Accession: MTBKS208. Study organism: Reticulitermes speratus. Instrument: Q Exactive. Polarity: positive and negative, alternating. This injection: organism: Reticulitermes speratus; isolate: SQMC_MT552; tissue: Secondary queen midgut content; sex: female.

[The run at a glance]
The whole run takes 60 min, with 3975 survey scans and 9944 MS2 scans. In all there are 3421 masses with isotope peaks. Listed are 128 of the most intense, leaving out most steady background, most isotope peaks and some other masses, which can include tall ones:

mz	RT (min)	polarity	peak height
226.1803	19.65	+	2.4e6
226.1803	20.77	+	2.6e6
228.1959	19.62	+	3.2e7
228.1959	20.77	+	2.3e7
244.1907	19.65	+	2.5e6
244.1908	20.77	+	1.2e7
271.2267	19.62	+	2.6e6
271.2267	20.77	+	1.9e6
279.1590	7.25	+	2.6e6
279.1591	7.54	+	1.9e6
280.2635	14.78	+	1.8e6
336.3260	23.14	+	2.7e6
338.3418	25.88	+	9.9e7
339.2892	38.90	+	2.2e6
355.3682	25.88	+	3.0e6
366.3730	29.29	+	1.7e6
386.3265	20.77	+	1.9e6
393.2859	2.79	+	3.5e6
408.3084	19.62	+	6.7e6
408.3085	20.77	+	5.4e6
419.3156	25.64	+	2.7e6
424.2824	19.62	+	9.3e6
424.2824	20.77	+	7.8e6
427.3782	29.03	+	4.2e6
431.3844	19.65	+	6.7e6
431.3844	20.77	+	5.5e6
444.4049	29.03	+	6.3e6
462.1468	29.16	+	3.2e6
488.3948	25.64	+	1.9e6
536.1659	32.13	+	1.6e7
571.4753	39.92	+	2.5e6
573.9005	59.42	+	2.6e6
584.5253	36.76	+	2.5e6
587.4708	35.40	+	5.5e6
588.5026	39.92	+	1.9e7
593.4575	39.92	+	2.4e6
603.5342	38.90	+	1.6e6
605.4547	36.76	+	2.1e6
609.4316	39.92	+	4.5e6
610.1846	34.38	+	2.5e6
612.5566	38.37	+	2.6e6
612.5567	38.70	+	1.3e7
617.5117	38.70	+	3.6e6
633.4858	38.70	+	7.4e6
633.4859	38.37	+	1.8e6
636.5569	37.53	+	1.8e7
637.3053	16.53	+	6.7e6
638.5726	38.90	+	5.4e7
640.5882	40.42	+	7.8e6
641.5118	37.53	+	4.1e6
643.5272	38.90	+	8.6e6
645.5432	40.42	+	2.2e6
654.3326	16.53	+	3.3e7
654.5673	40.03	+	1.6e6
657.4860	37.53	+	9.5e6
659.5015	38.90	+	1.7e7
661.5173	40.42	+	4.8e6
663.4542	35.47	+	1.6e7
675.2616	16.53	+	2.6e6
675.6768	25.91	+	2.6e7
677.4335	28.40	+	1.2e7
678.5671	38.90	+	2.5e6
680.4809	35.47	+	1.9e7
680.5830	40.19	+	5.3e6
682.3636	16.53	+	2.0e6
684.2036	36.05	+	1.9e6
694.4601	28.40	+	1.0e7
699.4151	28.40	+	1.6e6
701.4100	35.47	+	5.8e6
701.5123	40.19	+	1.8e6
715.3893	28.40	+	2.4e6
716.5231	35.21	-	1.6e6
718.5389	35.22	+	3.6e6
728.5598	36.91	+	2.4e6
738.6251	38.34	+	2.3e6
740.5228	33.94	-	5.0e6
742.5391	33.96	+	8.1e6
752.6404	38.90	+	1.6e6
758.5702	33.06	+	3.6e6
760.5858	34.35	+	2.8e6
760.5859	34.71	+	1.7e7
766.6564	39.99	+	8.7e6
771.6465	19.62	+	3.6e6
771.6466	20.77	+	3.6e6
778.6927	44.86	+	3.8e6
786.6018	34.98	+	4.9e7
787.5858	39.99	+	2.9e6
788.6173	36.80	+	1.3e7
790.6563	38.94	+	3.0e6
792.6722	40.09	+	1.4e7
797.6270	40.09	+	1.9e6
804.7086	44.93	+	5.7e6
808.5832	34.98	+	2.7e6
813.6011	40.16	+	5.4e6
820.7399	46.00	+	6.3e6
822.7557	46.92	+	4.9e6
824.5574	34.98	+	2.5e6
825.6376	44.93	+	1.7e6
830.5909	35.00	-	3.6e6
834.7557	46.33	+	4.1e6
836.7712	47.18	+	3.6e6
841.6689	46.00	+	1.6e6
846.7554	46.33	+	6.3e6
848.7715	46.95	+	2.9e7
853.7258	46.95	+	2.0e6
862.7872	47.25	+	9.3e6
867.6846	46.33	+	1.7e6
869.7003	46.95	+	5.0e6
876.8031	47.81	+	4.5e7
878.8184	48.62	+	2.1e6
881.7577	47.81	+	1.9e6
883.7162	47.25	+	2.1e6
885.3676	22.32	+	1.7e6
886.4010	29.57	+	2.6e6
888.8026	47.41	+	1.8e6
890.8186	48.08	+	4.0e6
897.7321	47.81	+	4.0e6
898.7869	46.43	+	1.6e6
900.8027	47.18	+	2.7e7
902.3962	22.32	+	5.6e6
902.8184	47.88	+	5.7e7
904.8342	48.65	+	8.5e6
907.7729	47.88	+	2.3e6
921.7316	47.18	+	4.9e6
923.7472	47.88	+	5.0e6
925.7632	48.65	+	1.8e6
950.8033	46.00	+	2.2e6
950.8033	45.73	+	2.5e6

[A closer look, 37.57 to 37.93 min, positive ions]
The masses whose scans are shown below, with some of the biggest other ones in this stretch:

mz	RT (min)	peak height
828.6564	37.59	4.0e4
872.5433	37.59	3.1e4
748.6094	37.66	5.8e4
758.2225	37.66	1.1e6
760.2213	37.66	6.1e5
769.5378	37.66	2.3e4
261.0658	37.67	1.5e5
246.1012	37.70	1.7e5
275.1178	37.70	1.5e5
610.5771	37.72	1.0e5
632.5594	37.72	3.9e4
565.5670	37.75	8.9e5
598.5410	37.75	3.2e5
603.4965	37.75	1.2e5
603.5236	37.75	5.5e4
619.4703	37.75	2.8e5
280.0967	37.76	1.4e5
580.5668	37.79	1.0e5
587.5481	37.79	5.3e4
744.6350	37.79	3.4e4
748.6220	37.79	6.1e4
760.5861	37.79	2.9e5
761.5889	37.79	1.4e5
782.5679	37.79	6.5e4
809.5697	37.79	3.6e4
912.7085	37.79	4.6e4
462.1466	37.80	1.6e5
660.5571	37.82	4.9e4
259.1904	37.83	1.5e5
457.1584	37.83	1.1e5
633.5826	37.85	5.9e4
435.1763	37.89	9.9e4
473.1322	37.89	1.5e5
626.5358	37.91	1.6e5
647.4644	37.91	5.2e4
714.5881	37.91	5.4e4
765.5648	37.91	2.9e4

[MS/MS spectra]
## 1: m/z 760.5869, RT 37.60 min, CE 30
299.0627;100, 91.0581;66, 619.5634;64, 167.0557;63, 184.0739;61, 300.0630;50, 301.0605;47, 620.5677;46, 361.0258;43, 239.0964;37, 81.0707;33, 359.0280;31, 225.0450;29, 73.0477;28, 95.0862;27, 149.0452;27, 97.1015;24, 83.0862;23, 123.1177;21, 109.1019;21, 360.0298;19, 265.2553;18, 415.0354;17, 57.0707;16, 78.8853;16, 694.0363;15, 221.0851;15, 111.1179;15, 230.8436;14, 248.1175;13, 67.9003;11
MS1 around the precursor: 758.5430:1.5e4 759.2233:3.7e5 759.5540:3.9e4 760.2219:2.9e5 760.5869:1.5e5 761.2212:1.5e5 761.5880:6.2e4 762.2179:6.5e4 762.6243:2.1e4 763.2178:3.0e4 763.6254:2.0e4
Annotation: Composition C42H83NO8P+; not identified further. The spectrum may be mixed.

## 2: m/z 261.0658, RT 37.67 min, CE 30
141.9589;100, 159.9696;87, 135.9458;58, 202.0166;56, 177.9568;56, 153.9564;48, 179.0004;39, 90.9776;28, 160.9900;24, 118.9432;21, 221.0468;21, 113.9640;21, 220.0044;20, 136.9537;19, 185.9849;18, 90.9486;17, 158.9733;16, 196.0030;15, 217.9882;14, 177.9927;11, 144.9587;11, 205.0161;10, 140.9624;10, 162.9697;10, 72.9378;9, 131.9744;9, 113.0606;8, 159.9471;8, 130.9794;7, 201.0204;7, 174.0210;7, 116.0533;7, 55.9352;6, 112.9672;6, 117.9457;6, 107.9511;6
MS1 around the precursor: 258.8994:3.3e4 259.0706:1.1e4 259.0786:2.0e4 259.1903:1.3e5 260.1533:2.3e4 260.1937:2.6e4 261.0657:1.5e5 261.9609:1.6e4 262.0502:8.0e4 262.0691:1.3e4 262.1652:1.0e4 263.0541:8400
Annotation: Reads as iron adduct ion (FeC9H19NO4+).

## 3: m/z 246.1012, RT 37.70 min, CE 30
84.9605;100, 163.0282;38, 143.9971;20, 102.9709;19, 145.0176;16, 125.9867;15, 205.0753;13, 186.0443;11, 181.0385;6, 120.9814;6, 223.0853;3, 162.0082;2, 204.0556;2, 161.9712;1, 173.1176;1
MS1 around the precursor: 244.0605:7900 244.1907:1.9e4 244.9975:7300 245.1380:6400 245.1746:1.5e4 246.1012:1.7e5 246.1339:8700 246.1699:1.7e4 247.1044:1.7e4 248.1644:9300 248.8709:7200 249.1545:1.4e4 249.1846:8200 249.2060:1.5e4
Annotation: Reads as calcium adduct ion (CaC9H20NO4+).

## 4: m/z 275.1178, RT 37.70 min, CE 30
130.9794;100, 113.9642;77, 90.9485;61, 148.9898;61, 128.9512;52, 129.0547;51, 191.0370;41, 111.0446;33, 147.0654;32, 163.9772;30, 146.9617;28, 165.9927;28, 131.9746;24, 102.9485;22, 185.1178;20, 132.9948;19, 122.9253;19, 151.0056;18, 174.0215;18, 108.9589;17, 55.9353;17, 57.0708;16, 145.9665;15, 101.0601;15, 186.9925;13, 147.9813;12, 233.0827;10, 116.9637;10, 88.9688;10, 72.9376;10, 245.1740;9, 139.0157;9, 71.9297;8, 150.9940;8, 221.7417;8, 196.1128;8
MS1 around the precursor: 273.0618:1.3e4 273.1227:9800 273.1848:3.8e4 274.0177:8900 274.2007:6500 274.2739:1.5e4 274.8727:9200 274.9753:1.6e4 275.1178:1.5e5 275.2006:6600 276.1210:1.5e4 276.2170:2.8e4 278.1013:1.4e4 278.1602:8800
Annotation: Reads as iron adduct ion (FeC11H25NO3+).

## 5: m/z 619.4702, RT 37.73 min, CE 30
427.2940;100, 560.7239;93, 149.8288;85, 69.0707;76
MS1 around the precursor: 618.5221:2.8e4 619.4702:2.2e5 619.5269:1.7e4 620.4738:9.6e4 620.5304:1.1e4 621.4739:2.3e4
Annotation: Composition C36H68KO5+; not identified further. This ion alone may not settle the call. Much of the strong signal is not assigned to this ion.

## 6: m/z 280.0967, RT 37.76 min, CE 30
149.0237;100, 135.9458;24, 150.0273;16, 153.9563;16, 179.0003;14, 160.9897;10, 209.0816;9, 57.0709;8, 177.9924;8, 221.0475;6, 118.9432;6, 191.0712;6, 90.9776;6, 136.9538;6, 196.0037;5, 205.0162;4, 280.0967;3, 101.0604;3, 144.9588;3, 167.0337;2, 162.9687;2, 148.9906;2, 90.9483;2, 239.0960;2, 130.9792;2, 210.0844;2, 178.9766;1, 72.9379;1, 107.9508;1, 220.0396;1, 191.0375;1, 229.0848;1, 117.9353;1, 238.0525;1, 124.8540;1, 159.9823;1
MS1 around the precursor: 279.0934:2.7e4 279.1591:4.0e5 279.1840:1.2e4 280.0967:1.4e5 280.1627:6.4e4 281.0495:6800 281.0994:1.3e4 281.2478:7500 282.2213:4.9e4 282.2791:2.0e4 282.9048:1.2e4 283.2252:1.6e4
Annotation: Candidate ion formulas, none certain: C17H14NO3+, score 0.50. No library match.

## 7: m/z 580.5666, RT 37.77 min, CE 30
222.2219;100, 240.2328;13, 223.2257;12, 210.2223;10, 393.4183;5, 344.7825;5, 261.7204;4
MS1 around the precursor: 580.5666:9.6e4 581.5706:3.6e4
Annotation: A weak lead: Cer 37:1;O2, C37H73NO3, [M+H]+.
Assigned peaks: m/z 210.2223 C14H28N+ | m/z 222.2219 C15H28N+ | m/z 240.2328 C15H30NO+

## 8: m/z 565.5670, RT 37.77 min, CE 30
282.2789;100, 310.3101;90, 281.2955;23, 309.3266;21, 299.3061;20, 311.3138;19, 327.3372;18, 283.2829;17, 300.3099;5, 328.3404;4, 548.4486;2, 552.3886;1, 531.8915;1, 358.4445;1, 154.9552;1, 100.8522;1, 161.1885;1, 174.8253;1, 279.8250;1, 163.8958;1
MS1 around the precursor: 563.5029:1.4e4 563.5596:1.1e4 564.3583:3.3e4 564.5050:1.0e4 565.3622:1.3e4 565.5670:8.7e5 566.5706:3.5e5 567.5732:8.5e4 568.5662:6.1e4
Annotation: Composition C36H73N2O2+; not identified further.

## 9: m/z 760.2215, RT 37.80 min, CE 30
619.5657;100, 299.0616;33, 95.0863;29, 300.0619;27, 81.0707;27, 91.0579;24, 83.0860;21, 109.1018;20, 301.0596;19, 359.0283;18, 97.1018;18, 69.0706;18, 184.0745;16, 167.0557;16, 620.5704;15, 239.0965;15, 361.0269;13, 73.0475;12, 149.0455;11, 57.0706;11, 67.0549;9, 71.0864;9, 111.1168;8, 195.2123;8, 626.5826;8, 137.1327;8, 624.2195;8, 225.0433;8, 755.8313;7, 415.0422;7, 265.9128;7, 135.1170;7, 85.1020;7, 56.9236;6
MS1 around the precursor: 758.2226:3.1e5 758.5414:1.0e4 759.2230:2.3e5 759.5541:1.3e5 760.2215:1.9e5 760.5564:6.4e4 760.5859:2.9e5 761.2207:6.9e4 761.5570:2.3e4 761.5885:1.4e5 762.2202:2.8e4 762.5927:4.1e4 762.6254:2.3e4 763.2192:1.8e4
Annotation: Formula: undetermined. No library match. The spectrum may be mixed.

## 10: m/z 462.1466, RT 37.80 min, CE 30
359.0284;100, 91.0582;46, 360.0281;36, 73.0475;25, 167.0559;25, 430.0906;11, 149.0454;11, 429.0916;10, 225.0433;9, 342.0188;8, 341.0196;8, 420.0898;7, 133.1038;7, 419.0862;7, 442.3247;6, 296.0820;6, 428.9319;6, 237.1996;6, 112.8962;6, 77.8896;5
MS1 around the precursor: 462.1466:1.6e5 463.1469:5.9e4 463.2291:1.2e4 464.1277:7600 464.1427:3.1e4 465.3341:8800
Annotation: Reads as siloxane background ion.

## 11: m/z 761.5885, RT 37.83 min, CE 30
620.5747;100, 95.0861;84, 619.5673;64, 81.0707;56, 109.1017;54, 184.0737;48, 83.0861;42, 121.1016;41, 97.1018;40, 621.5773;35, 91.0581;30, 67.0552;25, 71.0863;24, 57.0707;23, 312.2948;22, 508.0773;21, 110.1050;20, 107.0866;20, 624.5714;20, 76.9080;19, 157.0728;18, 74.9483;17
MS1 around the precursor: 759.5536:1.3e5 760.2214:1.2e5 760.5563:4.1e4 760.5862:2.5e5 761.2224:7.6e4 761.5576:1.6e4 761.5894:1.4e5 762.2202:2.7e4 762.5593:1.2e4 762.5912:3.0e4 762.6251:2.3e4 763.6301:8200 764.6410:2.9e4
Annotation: Composition C42H83NO8P+; not identified further. What was isolated is the M+1 isotope of that ion.

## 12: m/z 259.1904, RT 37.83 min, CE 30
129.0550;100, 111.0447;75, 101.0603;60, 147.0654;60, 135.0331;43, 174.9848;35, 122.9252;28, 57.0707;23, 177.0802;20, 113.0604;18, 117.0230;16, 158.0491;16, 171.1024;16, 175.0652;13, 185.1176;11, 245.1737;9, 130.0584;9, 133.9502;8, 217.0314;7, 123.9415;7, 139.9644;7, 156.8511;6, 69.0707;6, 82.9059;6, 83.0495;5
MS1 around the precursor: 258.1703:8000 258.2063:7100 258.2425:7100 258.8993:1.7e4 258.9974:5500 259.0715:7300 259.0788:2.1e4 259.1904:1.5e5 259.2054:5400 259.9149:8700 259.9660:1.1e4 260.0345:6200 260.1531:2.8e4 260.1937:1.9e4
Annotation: Tentatively dibutyladipate, CCCCOC(=O)CCCCC(=O)OCCCC (C14H26O4, [M+H]+). Class: Fatty Acyls.
Assigned peaks: m/z 57.0707 C4H9+ | m/z 69.0707 C5H9+ | m/z 83.0495 C5H7O+ | m/z 101.0603 C5H9O2+ | m/z 111.0447 C6H7O2+ | m/z 113.0604 C6H9O2+ | m/z 129.0550 C6H9O3+ | m/z 147.0654 C6H11O4+ | m/z 171.1024 C9H15O3+ | m/z 185.1176 C10H17O3+
Ranked candidates for C14H26O4 [M+H]+: 0.54 dibutyladipate, CCCCOC(=O)CCCCC(=O)OCCCC | 0.19 Diisobutyl adipate, CC(C)COC(=O)CCCCC(=O)OCC(C)C | 0.27 not listed

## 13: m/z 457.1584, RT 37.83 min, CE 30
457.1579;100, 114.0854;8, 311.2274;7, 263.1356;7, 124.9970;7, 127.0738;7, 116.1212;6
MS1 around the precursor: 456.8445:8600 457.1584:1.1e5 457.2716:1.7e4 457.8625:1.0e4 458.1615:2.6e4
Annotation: Ion formula probably C21H26N2NaO8+. This ion alone may not settle the call.

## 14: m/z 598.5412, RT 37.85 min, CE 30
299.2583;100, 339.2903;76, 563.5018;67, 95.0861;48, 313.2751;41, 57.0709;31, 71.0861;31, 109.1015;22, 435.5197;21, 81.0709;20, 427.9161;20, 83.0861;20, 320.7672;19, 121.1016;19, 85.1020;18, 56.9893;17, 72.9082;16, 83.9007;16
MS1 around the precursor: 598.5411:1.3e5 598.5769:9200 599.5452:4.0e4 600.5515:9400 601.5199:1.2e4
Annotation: Comes out with scan 5, and together they fit one molecule, C36H68O5, as [M+K]+ there and [M+NH4]+ here. Fragments are those of a diacylglycerol. Mass fits DG 33:1, C36H68O5, as [M+NH4]+.
Assigned peaks: m/z 57.0709 C4H9+ | m/z 71.0861 C5H11+ | m/z 81.0709 C6H9+ | m/z 83.0861 C6H11+ | m/z 85.1020 C6H13+ | m/z 95.0861 C7H11+ | m/z 109.1015 C8H13+ | m/z 121.1016 C9H13+ | m/z 299.2583 C18H35O3+ | m/z 313.2751 C19H37O3+ | m/z 339.2903 C21H39O3+

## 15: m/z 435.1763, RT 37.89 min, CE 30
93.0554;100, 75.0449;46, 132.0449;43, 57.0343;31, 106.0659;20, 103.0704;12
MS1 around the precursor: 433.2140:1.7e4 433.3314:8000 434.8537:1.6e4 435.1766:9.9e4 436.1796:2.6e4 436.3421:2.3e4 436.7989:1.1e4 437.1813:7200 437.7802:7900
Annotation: Ion formula probably C21H27N2O8+.
Assigned peaks: m/z 57.0343 C3H5O+ | m/z 75.0449 C3H7O2+ | m/z 93.0554 C3H9O3+ | m/z 106.0659 C7H8N+ | m/z 132.0449 C8H6NO+
Ranked candidates for C21H26N2O8 [M+H]+: 0.18 O=C(Nc1ccc(Cc2ccc(NC(=O)OCC(O)CO)cc2)cc1)OCC(O)CO (in silico) | 0.82 not listed

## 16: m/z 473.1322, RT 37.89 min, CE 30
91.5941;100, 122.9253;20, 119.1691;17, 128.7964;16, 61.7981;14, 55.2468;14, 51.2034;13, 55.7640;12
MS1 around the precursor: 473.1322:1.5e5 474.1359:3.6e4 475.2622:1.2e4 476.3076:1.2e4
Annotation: Composition C21H26KN2O8+; not identified further. This ion alone may not settle the call. Much of the strong signal is not assigned to this ion.

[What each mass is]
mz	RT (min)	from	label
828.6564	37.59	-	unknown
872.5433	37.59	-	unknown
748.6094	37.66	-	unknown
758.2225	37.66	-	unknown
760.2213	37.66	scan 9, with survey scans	probably an isotope peak of 758.2225
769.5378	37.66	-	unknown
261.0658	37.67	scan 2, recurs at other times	probably an iron adduct ion (perhaps background, or a peak's tail)
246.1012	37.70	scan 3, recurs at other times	probably a calcium adduct ion (perhaps background, or a peak's tail)
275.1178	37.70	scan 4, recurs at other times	probably an iron adduct ion (perhaps background, or a peak's tail)
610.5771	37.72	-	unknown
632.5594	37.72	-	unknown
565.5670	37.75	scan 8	probably C36H73N2O2+, which with 587.5481 and 603.5236 fits [M+H]+ of C36H72N2O2
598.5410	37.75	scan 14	DG 33:1, C36H68O5 [M+NH4]+
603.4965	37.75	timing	probably [M+Na]+ of the molecule that gives 598.5410 (DG 33:1)
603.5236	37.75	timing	probably [M+K]+ of the molecule that gives 565.5670 (C36H72N2O2)
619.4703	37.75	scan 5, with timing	probably [M+K]+ of the molecule that gives 598.5410 (DG 33:1)
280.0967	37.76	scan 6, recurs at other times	unknown (perhaps background, or a peak's tail)
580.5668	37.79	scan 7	tentatively Cer 37:1;O2, C37H73NO3 [M+H]+
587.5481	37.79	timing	probably [M+Na]+ of the molecule that gives 565.5670 (C36H72N2O2)
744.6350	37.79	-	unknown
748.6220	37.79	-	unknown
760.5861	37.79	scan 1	probably C42H83NO8P+ (the spectrum may be mixed)
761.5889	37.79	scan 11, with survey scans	probably an isotope peak of 760.5861
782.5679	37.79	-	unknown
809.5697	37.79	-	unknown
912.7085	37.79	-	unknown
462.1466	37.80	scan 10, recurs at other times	probably a siloxane background ion (perhaps background, or a peak's tail)
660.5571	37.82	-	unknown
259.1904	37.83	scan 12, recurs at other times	tentatively dibutyladipate, C14H26O4 [M+H]+, usually a lab contaminant (perhaps background, or a peak's tail)
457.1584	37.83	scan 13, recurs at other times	tentatively C21H26N2NaO8+ (perhaps background, or a peak's tail)
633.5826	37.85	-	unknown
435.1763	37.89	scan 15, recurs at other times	tentatively C21H27N2O8+ (perhaps background, or a peak's tail)
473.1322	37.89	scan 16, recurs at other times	probably C21H26KN2O8+ (the spectrum may be mixed) (perhaps background, or a peak's tail)
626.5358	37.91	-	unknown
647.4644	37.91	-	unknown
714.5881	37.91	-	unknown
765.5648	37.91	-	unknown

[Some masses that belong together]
- At 37.75 min, 3 masses probably come from one molecule, DG 33:1 (C36H68O5): 598.5410 [M+NH4]+, 603.4965 [M+Na]+ and 619.4703 [M+K]+.
- At 37.75 min, 3 masses probably come from one molecule, C36H72N2O2: 565.5670 [M+H]+, 587.5481 [M+Na]+ and 603.5236 [M+K]+.